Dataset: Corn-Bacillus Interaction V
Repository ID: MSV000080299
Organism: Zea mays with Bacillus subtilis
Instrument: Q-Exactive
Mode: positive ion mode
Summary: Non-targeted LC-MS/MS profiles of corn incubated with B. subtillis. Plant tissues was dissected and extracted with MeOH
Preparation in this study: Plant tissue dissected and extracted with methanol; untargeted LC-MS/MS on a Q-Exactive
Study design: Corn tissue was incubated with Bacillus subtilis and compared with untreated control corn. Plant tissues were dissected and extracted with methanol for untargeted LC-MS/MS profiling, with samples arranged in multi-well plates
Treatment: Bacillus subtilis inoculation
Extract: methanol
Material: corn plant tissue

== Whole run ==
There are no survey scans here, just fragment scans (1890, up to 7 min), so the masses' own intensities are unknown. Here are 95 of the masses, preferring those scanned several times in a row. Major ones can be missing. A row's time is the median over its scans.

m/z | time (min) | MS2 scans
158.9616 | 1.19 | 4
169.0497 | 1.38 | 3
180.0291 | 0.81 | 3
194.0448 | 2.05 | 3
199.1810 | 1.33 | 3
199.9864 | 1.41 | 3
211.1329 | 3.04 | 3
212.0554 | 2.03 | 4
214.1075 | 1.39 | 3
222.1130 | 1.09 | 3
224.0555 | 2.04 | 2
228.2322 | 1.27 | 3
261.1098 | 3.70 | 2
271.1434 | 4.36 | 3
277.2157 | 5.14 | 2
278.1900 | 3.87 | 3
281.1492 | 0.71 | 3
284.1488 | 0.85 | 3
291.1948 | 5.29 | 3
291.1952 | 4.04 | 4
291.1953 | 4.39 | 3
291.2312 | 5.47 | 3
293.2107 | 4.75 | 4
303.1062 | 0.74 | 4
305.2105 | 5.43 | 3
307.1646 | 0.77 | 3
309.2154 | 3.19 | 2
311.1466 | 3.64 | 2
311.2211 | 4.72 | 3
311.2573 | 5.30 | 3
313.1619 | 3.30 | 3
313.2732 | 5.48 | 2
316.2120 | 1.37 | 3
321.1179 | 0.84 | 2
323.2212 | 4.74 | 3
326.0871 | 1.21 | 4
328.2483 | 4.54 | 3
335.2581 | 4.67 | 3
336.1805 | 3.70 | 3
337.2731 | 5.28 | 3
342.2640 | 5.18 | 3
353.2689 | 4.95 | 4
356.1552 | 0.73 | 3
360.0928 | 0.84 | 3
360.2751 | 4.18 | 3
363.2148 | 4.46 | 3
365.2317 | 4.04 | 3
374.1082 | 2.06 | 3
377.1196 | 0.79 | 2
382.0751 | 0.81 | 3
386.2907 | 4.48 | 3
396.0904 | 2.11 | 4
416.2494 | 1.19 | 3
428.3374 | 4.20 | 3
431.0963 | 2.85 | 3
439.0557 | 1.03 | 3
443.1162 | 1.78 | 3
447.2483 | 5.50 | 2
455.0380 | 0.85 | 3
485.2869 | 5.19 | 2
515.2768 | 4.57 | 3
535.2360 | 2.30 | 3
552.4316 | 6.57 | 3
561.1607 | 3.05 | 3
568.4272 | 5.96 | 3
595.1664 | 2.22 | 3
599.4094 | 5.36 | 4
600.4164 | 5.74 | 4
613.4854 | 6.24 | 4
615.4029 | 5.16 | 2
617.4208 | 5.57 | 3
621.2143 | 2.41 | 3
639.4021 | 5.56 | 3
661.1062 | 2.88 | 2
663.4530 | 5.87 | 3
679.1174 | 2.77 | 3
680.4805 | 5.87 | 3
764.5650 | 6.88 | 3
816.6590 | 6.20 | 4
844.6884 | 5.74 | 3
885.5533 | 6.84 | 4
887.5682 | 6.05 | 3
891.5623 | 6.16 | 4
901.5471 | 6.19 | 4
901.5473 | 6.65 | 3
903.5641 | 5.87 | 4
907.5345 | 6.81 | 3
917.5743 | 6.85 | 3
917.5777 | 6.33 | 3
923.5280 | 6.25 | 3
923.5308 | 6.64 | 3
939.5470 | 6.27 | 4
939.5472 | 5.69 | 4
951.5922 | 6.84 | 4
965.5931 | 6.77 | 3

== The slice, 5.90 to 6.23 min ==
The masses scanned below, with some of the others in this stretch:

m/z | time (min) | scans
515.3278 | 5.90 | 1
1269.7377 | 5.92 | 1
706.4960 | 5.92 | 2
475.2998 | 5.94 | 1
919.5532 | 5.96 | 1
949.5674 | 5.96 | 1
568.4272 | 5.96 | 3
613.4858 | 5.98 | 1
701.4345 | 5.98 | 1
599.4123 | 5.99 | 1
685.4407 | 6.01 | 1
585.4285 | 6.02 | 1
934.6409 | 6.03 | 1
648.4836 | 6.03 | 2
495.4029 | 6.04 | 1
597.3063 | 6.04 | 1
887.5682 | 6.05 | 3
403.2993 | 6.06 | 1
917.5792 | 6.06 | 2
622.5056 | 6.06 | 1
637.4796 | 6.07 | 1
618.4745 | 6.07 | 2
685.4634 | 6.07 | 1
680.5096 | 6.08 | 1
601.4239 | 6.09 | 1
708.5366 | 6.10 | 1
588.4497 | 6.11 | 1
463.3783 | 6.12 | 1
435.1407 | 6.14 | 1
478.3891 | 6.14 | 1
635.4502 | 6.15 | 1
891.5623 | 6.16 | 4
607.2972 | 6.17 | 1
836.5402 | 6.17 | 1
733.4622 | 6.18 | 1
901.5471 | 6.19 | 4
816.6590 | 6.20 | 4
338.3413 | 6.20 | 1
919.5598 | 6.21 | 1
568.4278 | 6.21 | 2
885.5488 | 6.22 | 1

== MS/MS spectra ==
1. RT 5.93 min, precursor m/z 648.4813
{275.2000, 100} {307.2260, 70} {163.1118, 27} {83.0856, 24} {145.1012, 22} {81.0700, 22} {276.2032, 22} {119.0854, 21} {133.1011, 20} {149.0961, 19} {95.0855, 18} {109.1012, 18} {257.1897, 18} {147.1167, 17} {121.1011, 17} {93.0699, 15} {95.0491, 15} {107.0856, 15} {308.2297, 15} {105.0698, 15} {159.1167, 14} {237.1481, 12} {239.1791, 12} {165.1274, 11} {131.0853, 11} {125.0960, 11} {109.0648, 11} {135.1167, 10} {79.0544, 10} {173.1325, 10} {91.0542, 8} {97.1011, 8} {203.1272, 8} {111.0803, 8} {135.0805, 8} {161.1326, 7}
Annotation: Small ions: 173.1325 C13H17+, 161.1326 C12H17+, 159.1167 C12H15+, 147.1167 C11H15+, 145.1012 C11H13+, 135.1167 C10H15+, 133.1011 C10H13+, 131.0853 C10H11+, 121.1011 C9H13+, 119.0854 C9H11+, 109.1012 C8H13+, 107.0856 C8H11+, 105.0698 C8H9+, 97.1011 C7H13+, 95.0855 C7H11+, 93.0699 C7H9+, 91.0542 C7H7+, 83.0856 C6H11+, 81.0700 C6H9+, 79.0544 C6H7+.

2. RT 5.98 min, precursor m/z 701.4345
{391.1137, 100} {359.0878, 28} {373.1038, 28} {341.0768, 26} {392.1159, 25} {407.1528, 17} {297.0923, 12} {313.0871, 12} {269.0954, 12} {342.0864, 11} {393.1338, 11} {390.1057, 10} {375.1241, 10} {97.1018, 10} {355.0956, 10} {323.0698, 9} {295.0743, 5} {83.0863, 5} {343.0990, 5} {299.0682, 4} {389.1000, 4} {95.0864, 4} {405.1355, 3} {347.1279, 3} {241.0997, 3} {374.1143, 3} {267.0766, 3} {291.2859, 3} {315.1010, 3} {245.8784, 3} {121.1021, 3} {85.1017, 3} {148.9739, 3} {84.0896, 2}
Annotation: Small ions: 97.1018 C7H13+, 83.0863 C6H11+.

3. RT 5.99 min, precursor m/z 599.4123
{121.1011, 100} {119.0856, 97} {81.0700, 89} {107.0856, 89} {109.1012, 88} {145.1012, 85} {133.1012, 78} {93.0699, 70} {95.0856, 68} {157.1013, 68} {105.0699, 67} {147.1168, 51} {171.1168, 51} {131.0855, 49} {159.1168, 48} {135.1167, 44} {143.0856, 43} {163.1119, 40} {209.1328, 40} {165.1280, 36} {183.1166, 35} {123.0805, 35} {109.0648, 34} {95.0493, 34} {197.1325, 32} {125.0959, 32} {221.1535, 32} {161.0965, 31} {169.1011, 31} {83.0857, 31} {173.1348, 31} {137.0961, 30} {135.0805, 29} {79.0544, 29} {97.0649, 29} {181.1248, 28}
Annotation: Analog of Astaxanthin (CC(C=CC=C(C)C=CC1C(C)C(=O)C(=O)CC1(C)C)=CC=CC=C(C)C=CC=C(C)C=CC1C(C)C(=O)C(=O)CC1(C)C); mass difference +2.0157, +H2. That gives C40H54O4 ([M+H]+). The formula is firmer than the structure.
Peaks: 81.0700: C6H9+ | 83.0857: C6H11+ | 93.0699: C7H9+ | 95.0493: C6H7O+ | 95.0856: C7H11+ | 97.0649: C6H9O+ | 105.0699: C8H9+ | 107.0856: C8H11+ | 109.1012: C8H13+ | 119.0856: C9H11+ | 121.1011: C9H13+ | 125.0959: C8H13O+ | 131.0855: C10H11+ | 133.1012: C10H13+ | 135.0805: C9H11O+ | 135.1167: C10H15+ | 137.0961: C9H13O+ | 143.0856: C11H11+ | 145.1012: C11H13+ | 147.1168: C11H15+ | 157.1013: C12H13+ | 159.1168: C12H15+ | 161.0965: C11H13O+ | 163.1119: C11H15O+ | 169.1011: C13H13+ | 171.1168: C13H15+ | 183.1166: C14H15+ | 197.1325: C15H17+ | 209.1328: C16H17+

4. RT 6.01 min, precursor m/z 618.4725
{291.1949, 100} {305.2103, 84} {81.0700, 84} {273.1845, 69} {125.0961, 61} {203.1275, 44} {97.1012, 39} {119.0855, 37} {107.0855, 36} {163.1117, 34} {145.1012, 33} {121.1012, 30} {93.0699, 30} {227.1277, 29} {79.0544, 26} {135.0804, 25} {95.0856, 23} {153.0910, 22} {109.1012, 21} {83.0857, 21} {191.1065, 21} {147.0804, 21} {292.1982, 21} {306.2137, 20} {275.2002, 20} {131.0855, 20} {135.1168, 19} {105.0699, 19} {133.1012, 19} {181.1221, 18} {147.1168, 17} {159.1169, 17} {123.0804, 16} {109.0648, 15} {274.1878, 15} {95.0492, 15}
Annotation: Tentative formulas, best first: C37H64NO6+, score 0.54. If right, neutral C37H60O6, [M+NH4]+. If C37H64NO6+: fragments: 305.2103 C19H29O3+, 291.1949 C18H27O3+, 275.2002 C18H27O2+, 273.1845 C18H25O2+, 227.1277 C12H19O4+, 203.1275 C10H19O4+, 191.1065 C12H15O2+, 181.1221 C11H17O2+, 163.1117 C11H15O+, 159.1169 C12H15+, 153.0910 C9H13O2+, 147.1168 C11H15+, 147.0804 C10H11O+, 145.1012 C11H13+, 135.1168 C10H15+, 135.0804 C9H11O+, 133.1012 C10H13+, 131.0855 C10H11+, 125.0961 C8H13O+, 123.0804 C8H11O+, 121.1012 C9H13+, 119.0855 C9H11+, 109.1012 C8H13+, 109.0648 C7H9O+, 107.0855 C8H11+, 105.0699 C8H9+, 97.1012 C7H13+, 95.0856 C7H11+, 95.0492 C6H7O+, 93.0699 C7H9+, 83.0857 C6H11+, 81.0700 C6H9+, 79.0544 C6H7+.

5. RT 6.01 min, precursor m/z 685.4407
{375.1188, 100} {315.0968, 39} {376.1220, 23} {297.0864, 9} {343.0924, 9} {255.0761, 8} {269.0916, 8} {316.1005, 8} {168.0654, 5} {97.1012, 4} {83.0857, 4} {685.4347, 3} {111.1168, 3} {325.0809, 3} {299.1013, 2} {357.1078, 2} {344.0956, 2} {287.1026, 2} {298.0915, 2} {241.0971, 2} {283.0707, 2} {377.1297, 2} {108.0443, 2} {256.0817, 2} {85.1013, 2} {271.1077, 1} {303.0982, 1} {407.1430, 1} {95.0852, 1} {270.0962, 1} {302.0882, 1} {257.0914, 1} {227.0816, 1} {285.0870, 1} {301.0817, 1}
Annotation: Ion formula probably C42H63NaO4P+. This ion alone may not settle the call.

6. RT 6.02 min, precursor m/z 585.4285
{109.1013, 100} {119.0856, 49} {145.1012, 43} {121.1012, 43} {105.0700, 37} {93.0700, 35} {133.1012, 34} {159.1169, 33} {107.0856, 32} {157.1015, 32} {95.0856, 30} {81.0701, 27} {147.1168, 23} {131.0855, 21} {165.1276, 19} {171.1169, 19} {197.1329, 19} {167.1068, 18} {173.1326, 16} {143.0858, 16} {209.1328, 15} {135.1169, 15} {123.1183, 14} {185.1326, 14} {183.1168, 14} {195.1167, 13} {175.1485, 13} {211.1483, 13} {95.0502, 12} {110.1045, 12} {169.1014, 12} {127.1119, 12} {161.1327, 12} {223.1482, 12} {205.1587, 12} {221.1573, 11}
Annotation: [M+H]+ of C40H56O3; a weak lead is Antheraxanthin, CC(C=CC=C(C)C=CC1=C(C)CC(O)CC1(C)C)=CC=CC=C(C)C=CC=C(C)C=CC12OC1(C)CC(O)CC2(C)C or something close to it. Class: Prenol lipids.
Peaks: 81.0701: C6H9+ | 93.0700: C7H9+ | 95.0856: C7H11+ | 105.0700: C8H9+ | 107.0856: C8H11+ | 109.1013: C8H13+ | 119.0856: C9H11+ | 121.1012: C9H13+ | 127.1119: C8H15O+ | 131.0855: C10H11+ | 133.1012: C10H13+ | 135.1169: C10H15+ | 143.0858: C11H11+ | 145.1012: C11H13+ | 147.1168: C11H15+ | 157.1015: C12H13+ | 159.1169: C12H15+ | 161.1327: C12H17+ | 165.1276: C11H17O+ | 167.1068: C10H15O2+ | 169.1014: C13H13+ | 171.1169: C13H15+ | 173.1326: C13H17+ | 175.1485: C13H19+ | 183.1168: C14H15+ | 185.1326: C14H17+ | 195.1167: C15H15+ | 197.1329: C15H17+ | 205.1587: C14H21O+ | 209.1328: C16H17+ | 211.1483: C16H19+ | 223.1482: C17H19+

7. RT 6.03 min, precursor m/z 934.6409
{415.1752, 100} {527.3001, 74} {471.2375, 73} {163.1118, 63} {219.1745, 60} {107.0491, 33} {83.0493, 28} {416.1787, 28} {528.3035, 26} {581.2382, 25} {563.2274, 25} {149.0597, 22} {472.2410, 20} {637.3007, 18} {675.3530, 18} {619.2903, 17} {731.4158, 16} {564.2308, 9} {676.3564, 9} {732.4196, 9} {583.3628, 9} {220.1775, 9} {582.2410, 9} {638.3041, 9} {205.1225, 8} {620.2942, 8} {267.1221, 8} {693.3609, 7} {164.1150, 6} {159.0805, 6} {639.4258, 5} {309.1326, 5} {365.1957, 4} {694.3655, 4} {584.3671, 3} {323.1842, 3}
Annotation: Likely CC(C)(C)c1cc(CCC(=O)OCC(CO)(COC(=O)CCc2cc(C(C)(C)C)c(O)c(C(C)(C)C)c2)COC(=O)CCc2cc(C(C)(C)C)c(O)c(C(C)(C)C)c2)cc(C(C)(C)C)c1O (C56H84O10, [M+NH4]+).
Ranked candidates for C56H84O10 [M+NH4]+: 75% CC(C)(C)c1cc(CCC(=O)OCC(CO)(COC(=O)CCc2cc(C(C)(C)C)c(O)c(C(C)(C)C)c2)COC(=O)CCc2cc(C(C)(C)C)c(O)c(C(C)(C)C)c2)cc(C(C)(C)C)c1O | 25% other
Peaks: 83.0493: C5H7O+ | 107.0491: C7H7O+ hydroxybenzyl | 149.0597: C9H9O2+ | 159.0805: C11H11O+ | 163.1118: C11H15O+ | 205.1225: C13H17O2+ | 219.1745: C15H23O+ (piece *Cc1cc(C(C)(C)C)c(O)c(C(C)(C)C)c1) | 267.1221: C14H19O5+ | 309.1326: C16H21O6+ | 365.1957: C20H29O6+ | 415.1752: C23H27O7+ | 471.2375: C27H35O7+ | 527.3001: C31H43O7+ | 581.2382: C32H37O10+ | 583.3628: C35H51O7+ | 637.3007: C36H45O10+ | 639.4258: C39H59O7+ | 693.3609: C40H53O10+

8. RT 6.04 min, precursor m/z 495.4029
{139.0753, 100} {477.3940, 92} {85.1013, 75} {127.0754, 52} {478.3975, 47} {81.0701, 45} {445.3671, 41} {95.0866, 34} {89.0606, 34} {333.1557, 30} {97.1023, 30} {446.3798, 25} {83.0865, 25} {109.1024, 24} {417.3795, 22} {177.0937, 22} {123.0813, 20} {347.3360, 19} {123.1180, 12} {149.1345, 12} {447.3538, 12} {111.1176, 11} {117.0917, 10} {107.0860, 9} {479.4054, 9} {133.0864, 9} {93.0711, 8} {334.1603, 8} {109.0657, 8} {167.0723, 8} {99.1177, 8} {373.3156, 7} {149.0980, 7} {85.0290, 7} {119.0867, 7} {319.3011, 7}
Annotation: Likely formula C30H54O5 ([M+H]+, ion C30H55O5+).
Peaks: 81.0701: C6H9+ | 83.0865: C6H11+ | 85.0290: C4H5O2+ | 85.1013: C6H13+ | 95.0866: C7H11+ | 99.1177: C7H15+ | 107.0860: C8H11+ | 109.0657: C7H9O+ | 111.1176: C8H15+ | 117.0917: C6H13O2+ | 123.0813: C8H11O+ | 127.0754: C7H11O2+ | 139.0753: C8H11O2+ | 319.3011: C22H39O+ | 445.3671: C29H49O3+ | 477.3940: C30H53O4+

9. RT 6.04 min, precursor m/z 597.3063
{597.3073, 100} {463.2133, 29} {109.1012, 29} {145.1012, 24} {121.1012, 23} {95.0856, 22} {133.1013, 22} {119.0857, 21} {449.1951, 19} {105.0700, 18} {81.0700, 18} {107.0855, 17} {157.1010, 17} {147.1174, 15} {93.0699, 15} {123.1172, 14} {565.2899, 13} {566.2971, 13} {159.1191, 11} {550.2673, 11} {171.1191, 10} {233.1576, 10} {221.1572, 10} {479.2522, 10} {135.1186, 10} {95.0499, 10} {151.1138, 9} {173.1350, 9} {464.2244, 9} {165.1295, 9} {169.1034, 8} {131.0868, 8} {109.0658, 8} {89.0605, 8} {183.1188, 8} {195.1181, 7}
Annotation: Small ions: 157.1010 C12H13+, 147.1174 C11H15+, 145.1012 C11H13+, 133.1013 C10H13+, 123.1172 C9H15+, 121.1012 C9H13+, 119.0857 C9H11+, 109.1012 C8H13+, 109.0658 C7H9O+, 107.0855 C8H11+, 105.0700 C8H9+, 95.0856 C7H11+, 95.0499 C6H7O+, 93.0699 C7H9+, 89.0605 C4H9O2+, 81.0700 C6H9+.

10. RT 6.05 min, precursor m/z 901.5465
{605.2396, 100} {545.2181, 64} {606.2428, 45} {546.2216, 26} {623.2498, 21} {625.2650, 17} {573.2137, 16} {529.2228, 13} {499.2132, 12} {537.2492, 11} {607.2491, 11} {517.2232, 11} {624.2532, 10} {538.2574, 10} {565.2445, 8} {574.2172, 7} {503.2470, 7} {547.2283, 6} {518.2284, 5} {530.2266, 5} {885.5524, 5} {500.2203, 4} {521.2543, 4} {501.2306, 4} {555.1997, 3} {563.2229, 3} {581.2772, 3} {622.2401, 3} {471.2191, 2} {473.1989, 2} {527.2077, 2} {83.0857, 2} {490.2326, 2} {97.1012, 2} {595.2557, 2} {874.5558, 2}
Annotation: Likely formula C55H72N4O7 ([M+H]+, ion C55H73N4O7+).
Peaks: 537.2492: C32H33N4O4+ | 545.2181: C33H29N4O4+ | 565.2445: C33H33N4O5+ | 573.2137: C34H29N4O5+ | 605.2396: C35H33N4O6+ | 623.2498: C35H35N4O7+ | 625.2650: C35H37N4O7+

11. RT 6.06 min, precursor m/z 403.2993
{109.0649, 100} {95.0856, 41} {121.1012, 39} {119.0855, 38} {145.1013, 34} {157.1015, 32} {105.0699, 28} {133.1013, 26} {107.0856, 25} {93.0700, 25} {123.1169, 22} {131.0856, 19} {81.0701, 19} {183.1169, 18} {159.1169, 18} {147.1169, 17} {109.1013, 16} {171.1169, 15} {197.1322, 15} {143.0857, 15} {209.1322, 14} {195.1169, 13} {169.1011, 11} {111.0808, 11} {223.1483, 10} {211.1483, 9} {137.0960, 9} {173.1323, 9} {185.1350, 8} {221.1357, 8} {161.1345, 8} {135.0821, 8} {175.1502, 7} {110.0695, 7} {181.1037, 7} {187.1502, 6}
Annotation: Tentative formulas, best first: C29H39O+, score 0.73; C21H43N2O3S+, score 0.21. If C29H39O+: fragment formulas: 223.1483 C17H19+, 211.1483 C16H19+, 209.1322 C16H17+, 197.1322 C15H17+, 195.1169 C15H15+, 183.1169 C14H15+, 173.1323 C13H17+, 171.1169 C13H15+, 169.1011 C13H13+, 159.1169 C12H15+, 157.1015 C12H13+, 147.1169 C11H15+, 145.1013 C11H13+, 143.0857 C11H11+, 137.0960 C9H13O+, 133.1013 C10H13+, 131.0856 C10H11+, 123.1169 C9H15+, 121.1012 C9H13+, 119.0855 C9H11+, 111.0808 C7H11O+, 109.1013 C8H13+, 109.0649 C7H9O+, 107.0856 C8H11+, 105.0699 C8H9+, 95.0856 C7H11+, 93.0700 C7H9+, 81.0701 C6H9+.

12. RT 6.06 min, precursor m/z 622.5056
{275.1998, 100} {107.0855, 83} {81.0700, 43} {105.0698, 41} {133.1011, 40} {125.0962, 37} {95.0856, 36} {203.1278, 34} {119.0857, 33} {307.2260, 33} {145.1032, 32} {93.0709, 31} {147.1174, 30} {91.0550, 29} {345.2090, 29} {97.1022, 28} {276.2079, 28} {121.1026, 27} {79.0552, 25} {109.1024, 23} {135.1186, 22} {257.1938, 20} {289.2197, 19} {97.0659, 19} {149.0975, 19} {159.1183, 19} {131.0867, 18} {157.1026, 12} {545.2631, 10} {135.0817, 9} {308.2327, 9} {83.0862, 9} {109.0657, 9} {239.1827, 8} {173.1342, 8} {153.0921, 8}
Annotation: Tentative formulas, best first: C37H68NO6+, score 0.74. If right, neutral C37H64O6, [M+NH4]+. If C37H68NO6+: fragments: 307.2260 C19H31O3+, 275.1998 C18H27O2+, 203.1278 C10H19O4+, 147.1174 C11H15+, 133.1011 C10H13+, 125.0962 C8H13O+, 119.0857 C9H11+, 109.0657 C7H9O+, 107.0855 C8H11+, 105.0698 C8H9+, 97.1022 C7H13+, 97.0659 C6H9O+, 95.0856 C7H11+, 93.0709 C7H9+, 91.0550 C7H7+, 83.0862 C6H11+, 81.0700 C6H9+, 79.0552 C6H7+.

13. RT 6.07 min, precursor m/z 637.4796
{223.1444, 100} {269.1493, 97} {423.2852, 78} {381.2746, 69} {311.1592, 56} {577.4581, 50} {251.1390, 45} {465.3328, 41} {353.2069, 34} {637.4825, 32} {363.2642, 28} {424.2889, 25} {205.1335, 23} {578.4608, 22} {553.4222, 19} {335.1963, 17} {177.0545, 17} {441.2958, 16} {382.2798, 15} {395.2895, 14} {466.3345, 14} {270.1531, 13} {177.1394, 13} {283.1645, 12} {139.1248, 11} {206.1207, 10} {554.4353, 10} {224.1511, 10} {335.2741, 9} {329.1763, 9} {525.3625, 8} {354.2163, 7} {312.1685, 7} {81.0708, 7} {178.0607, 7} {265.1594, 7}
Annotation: Losses from the precursor: C2H4O2 to 577.4581. Small ions: 81.0708 C6H9+.

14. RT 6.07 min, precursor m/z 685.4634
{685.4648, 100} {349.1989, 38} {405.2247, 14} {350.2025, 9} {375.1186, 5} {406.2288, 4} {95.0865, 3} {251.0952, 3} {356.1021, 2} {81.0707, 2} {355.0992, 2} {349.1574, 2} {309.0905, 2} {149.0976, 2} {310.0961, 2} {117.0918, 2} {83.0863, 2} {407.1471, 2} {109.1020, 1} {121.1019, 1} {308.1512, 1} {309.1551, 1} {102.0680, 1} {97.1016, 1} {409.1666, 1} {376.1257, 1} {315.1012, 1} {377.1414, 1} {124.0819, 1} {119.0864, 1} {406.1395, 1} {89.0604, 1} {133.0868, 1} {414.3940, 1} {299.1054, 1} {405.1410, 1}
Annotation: Ion formula probably C39H66NaO8+. This ion alone may not settle the call.
Peaks: 81.0707: C6H9+ | 83.0863: C6H11+ | 95.0865: C7H11+ | 117.0918: C6H13O2+ | 685.4648: C39H66NaO8+ precursor

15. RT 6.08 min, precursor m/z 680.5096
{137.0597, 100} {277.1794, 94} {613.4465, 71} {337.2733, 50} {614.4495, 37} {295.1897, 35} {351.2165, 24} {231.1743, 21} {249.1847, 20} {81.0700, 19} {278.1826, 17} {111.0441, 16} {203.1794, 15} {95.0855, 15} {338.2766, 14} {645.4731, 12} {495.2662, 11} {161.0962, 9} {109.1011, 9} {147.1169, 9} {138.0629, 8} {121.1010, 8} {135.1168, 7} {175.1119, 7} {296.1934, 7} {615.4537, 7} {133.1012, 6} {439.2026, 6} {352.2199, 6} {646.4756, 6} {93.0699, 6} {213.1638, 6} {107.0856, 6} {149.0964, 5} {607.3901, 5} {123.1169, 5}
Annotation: Likely formula C39H66O8 ([M+NH4]+, ion C39H70NO8+).
Peaks: 81.0700: C6H9+ | 93.0699: C7H9+ | 95.0855: C7H11+ | 107.0856: C8H11+ | 109.1011: C8H13+ | 111.0441: C6H7O2+ | 121.1010: C9H13+ | 123.1169: C9H15+ | 133.1012: C10H13+ | 135.1168: C10H15+ | 137.0597: C8H9O2+ | 147.1169: C11H15+ | 149.0964: C10H13O+ | 161.0962: C11H13O+ | 175.1119: C12H15O+ | 203.1794: C15H23+ | 213.1638: C16H21+ | 231.1743: C16H23O+ | 249.1847: C16H25O2+ | 277.1794: C17H25O3+ | 295.1897: C17H27O4+ | 337.2733: C21H37O3+ | 351.2165: C20H31O5+ | 613.4465: C38H61O6+ | 645.4731: C39H65O7+

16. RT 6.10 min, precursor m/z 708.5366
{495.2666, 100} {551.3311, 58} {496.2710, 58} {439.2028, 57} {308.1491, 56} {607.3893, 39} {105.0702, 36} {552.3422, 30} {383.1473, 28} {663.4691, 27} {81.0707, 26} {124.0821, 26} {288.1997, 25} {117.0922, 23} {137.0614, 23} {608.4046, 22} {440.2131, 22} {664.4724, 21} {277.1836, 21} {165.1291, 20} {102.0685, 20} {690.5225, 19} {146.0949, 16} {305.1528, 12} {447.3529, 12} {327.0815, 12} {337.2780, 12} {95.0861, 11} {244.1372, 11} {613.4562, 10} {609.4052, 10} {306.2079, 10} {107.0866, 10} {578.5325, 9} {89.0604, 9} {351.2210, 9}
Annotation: Small ions: 107.0866 C8H11+, 105.0702 C8H9+, 95.0861 C7H11+, 89.0604 C4H9O2+, 81.0707 C6H9+.

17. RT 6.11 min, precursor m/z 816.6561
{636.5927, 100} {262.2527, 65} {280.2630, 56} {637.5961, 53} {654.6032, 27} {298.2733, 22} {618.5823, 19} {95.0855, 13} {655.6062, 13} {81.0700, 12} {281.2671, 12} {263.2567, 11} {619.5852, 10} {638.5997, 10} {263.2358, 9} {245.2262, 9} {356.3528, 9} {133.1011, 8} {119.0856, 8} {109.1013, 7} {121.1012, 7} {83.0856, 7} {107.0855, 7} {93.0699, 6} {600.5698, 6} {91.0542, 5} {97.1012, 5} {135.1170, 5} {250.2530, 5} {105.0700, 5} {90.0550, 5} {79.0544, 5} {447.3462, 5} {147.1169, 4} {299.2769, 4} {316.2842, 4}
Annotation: Likely formula C46H89NO10 ([M+H]+, ion C46H90NO10+).
Peaks: 79.0544: C6H7+ | 81.0700: C6H9+ | 83.0856: C6H11+ | 90.0550: C3H8NO2+ | 91.0542: C7H7+ | 93.0699: C7H9+ | 95.0855: C7H11+ | 97.1012: C7H13+ | 105.0700: C8H9+ | 107.0855: C8H11+ | 109.1013: C8H13+ | 119.0856: C9H11+ | 121.1012: C9H13+ | 133.1011: C10H13+ | 135.1170: C10H15+ | 147.1169: C11H15+ | 245.2262: C18H29+ | 250.2530: C17H32N+ | 262.2527: C18H32N+ | 263.2358: C18H31O+ | 280.2630: C18H34NO+ | 298.2733: C18H36NO2+ | 356.3528: C22H46NO2+ | 447.3462: C28H47O4+ | 618.5823: C40H76NO3+ | 619.5852: C44H75O+ | 636.5927: C40H78NO4+ | 637.5961: C44H77O2+ | 654.6032: C40H80NO5+

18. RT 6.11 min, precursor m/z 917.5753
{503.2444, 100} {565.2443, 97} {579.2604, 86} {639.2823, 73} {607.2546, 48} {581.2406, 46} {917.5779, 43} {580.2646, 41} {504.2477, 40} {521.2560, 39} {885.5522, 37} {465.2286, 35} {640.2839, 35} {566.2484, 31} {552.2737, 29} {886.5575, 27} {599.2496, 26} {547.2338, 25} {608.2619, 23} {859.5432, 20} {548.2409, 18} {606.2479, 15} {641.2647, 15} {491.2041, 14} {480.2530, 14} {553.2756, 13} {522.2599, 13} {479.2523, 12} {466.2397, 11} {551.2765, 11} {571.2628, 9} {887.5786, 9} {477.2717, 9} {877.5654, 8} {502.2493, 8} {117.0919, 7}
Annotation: Losses from the precursor: CH4O to 885.5522. Small ions: 117.0919 C6H13O2+.

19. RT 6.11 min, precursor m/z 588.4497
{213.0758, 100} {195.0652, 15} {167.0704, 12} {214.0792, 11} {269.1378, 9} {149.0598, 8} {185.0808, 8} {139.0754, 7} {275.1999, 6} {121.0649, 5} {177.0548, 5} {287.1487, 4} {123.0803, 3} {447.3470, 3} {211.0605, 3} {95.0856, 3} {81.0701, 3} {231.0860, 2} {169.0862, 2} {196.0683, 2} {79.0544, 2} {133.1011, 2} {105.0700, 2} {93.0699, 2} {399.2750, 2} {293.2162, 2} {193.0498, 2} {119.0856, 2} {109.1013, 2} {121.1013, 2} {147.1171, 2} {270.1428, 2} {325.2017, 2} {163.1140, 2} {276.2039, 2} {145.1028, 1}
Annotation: Likely formula C32H58O8 ([M+NH4]+, ion C32H62NO8+).
Ranked candidates for C32H58O8 [M+NH4]+: 27% tris(2-ethylhexyl) 2-acetyloxypropane-1,2,3-tricarboxylate, CCCCC(CC)COC(=O)CC(CC(=O)OCC(CC)CCCC)(OC(C)=O)C(=O)OCC(CC)CCCC | 73% other
Peaks: 121.0649: C8H9O+ | 139.0754: C8H11O2+ | 149.0598: C9H9O2+ | 167.0704: C9H11O3+ | 177.0548: C10H9O3+ | 185.0808: C9H13O4+ | 195.0652: C10H11O4+ | 213.0758: C10H13O5+ | 269.1378: C14H21O5+ | 275.1999: C18H27O2+ | 287.1487: C14H23O6+

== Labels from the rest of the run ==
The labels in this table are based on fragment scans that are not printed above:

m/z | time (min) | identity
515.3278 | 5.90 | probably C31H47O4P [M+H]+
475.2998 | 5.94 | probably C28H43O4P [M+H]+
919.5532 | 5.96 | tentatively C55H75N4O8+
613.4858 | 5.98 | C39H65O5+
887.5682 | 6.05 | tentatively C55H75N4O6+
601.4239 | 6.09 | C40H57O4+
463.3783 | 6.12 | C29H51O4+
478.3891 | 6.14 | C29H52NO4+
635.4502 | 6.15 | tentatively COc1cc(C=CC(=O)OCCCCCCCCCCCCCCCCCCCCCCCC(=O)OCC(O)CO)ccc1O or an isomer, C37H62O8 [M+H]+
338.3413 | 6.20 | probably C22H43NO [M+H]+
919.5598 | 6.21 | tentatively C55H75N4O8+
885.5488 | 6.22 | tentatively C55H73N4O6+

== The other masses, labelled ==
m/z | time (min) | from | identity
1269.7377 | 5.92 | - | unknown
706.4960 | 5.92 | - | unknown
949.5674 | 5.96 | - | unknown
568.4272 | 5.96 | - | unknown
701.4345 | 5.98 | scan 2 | unknown
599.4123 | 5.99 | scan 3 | probably C40H54O4 [M+H]+
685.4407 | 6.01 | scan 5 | tentatively C42H63NaO4P+
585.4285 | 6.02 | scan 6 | tentatively Antheraxanthin or an isomer, C40H56O3 [M+H]+
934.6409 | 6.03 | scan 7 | likely CC(C)(C)c1cc(CCC(=O)OCC(CO)(COC(=O)CCc2cc(C(C)(C)C)c(O)c(C(C)(C)C)c2)COC(=O)CCc2cc(C(C)(C)C)c(O)c(C(C)(C)C)c2)cc(C(C)(C)C)c1O, C56H84O10 [M+NH4]+, usually a lab contaminant
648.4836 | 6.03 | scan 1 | unknown
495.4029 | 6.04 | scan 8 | probably C30H54O5 [M+H]+
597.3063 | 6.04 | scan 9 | unknown
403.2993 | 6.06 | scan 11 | unknown
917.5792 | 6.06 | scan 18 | unknown
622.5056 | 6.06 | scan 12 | unknown
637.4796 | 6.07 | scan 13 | unknown
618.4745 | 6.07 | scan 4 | unknown
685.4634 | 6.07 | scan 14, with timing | probably [M+Na]+ of the molecule that gives 680.5096 (C39H66O8)
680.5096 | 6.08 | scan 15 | probably C39H66O8 [M+NH4]+
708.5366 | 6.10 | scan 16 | unknown
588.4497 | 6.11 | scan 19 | probably C32H58O8 [M+NH4]+
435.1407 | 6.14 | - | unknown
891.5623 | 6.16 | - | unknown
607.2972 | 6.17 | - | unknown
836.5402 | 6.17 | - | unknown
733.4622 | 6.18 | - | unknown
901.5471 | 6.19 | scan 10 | probably C55H72N4O7 [M+H]+
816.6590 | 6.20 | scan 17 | probably C46H89NO10 [M+H]+
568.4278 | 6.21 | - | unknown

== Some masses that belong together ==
- At 6.08 min, 2 masses probably come from one molecule, C39H66O8: 680.5096 [M+NH4]+ and 685.4634 [M+Na]+.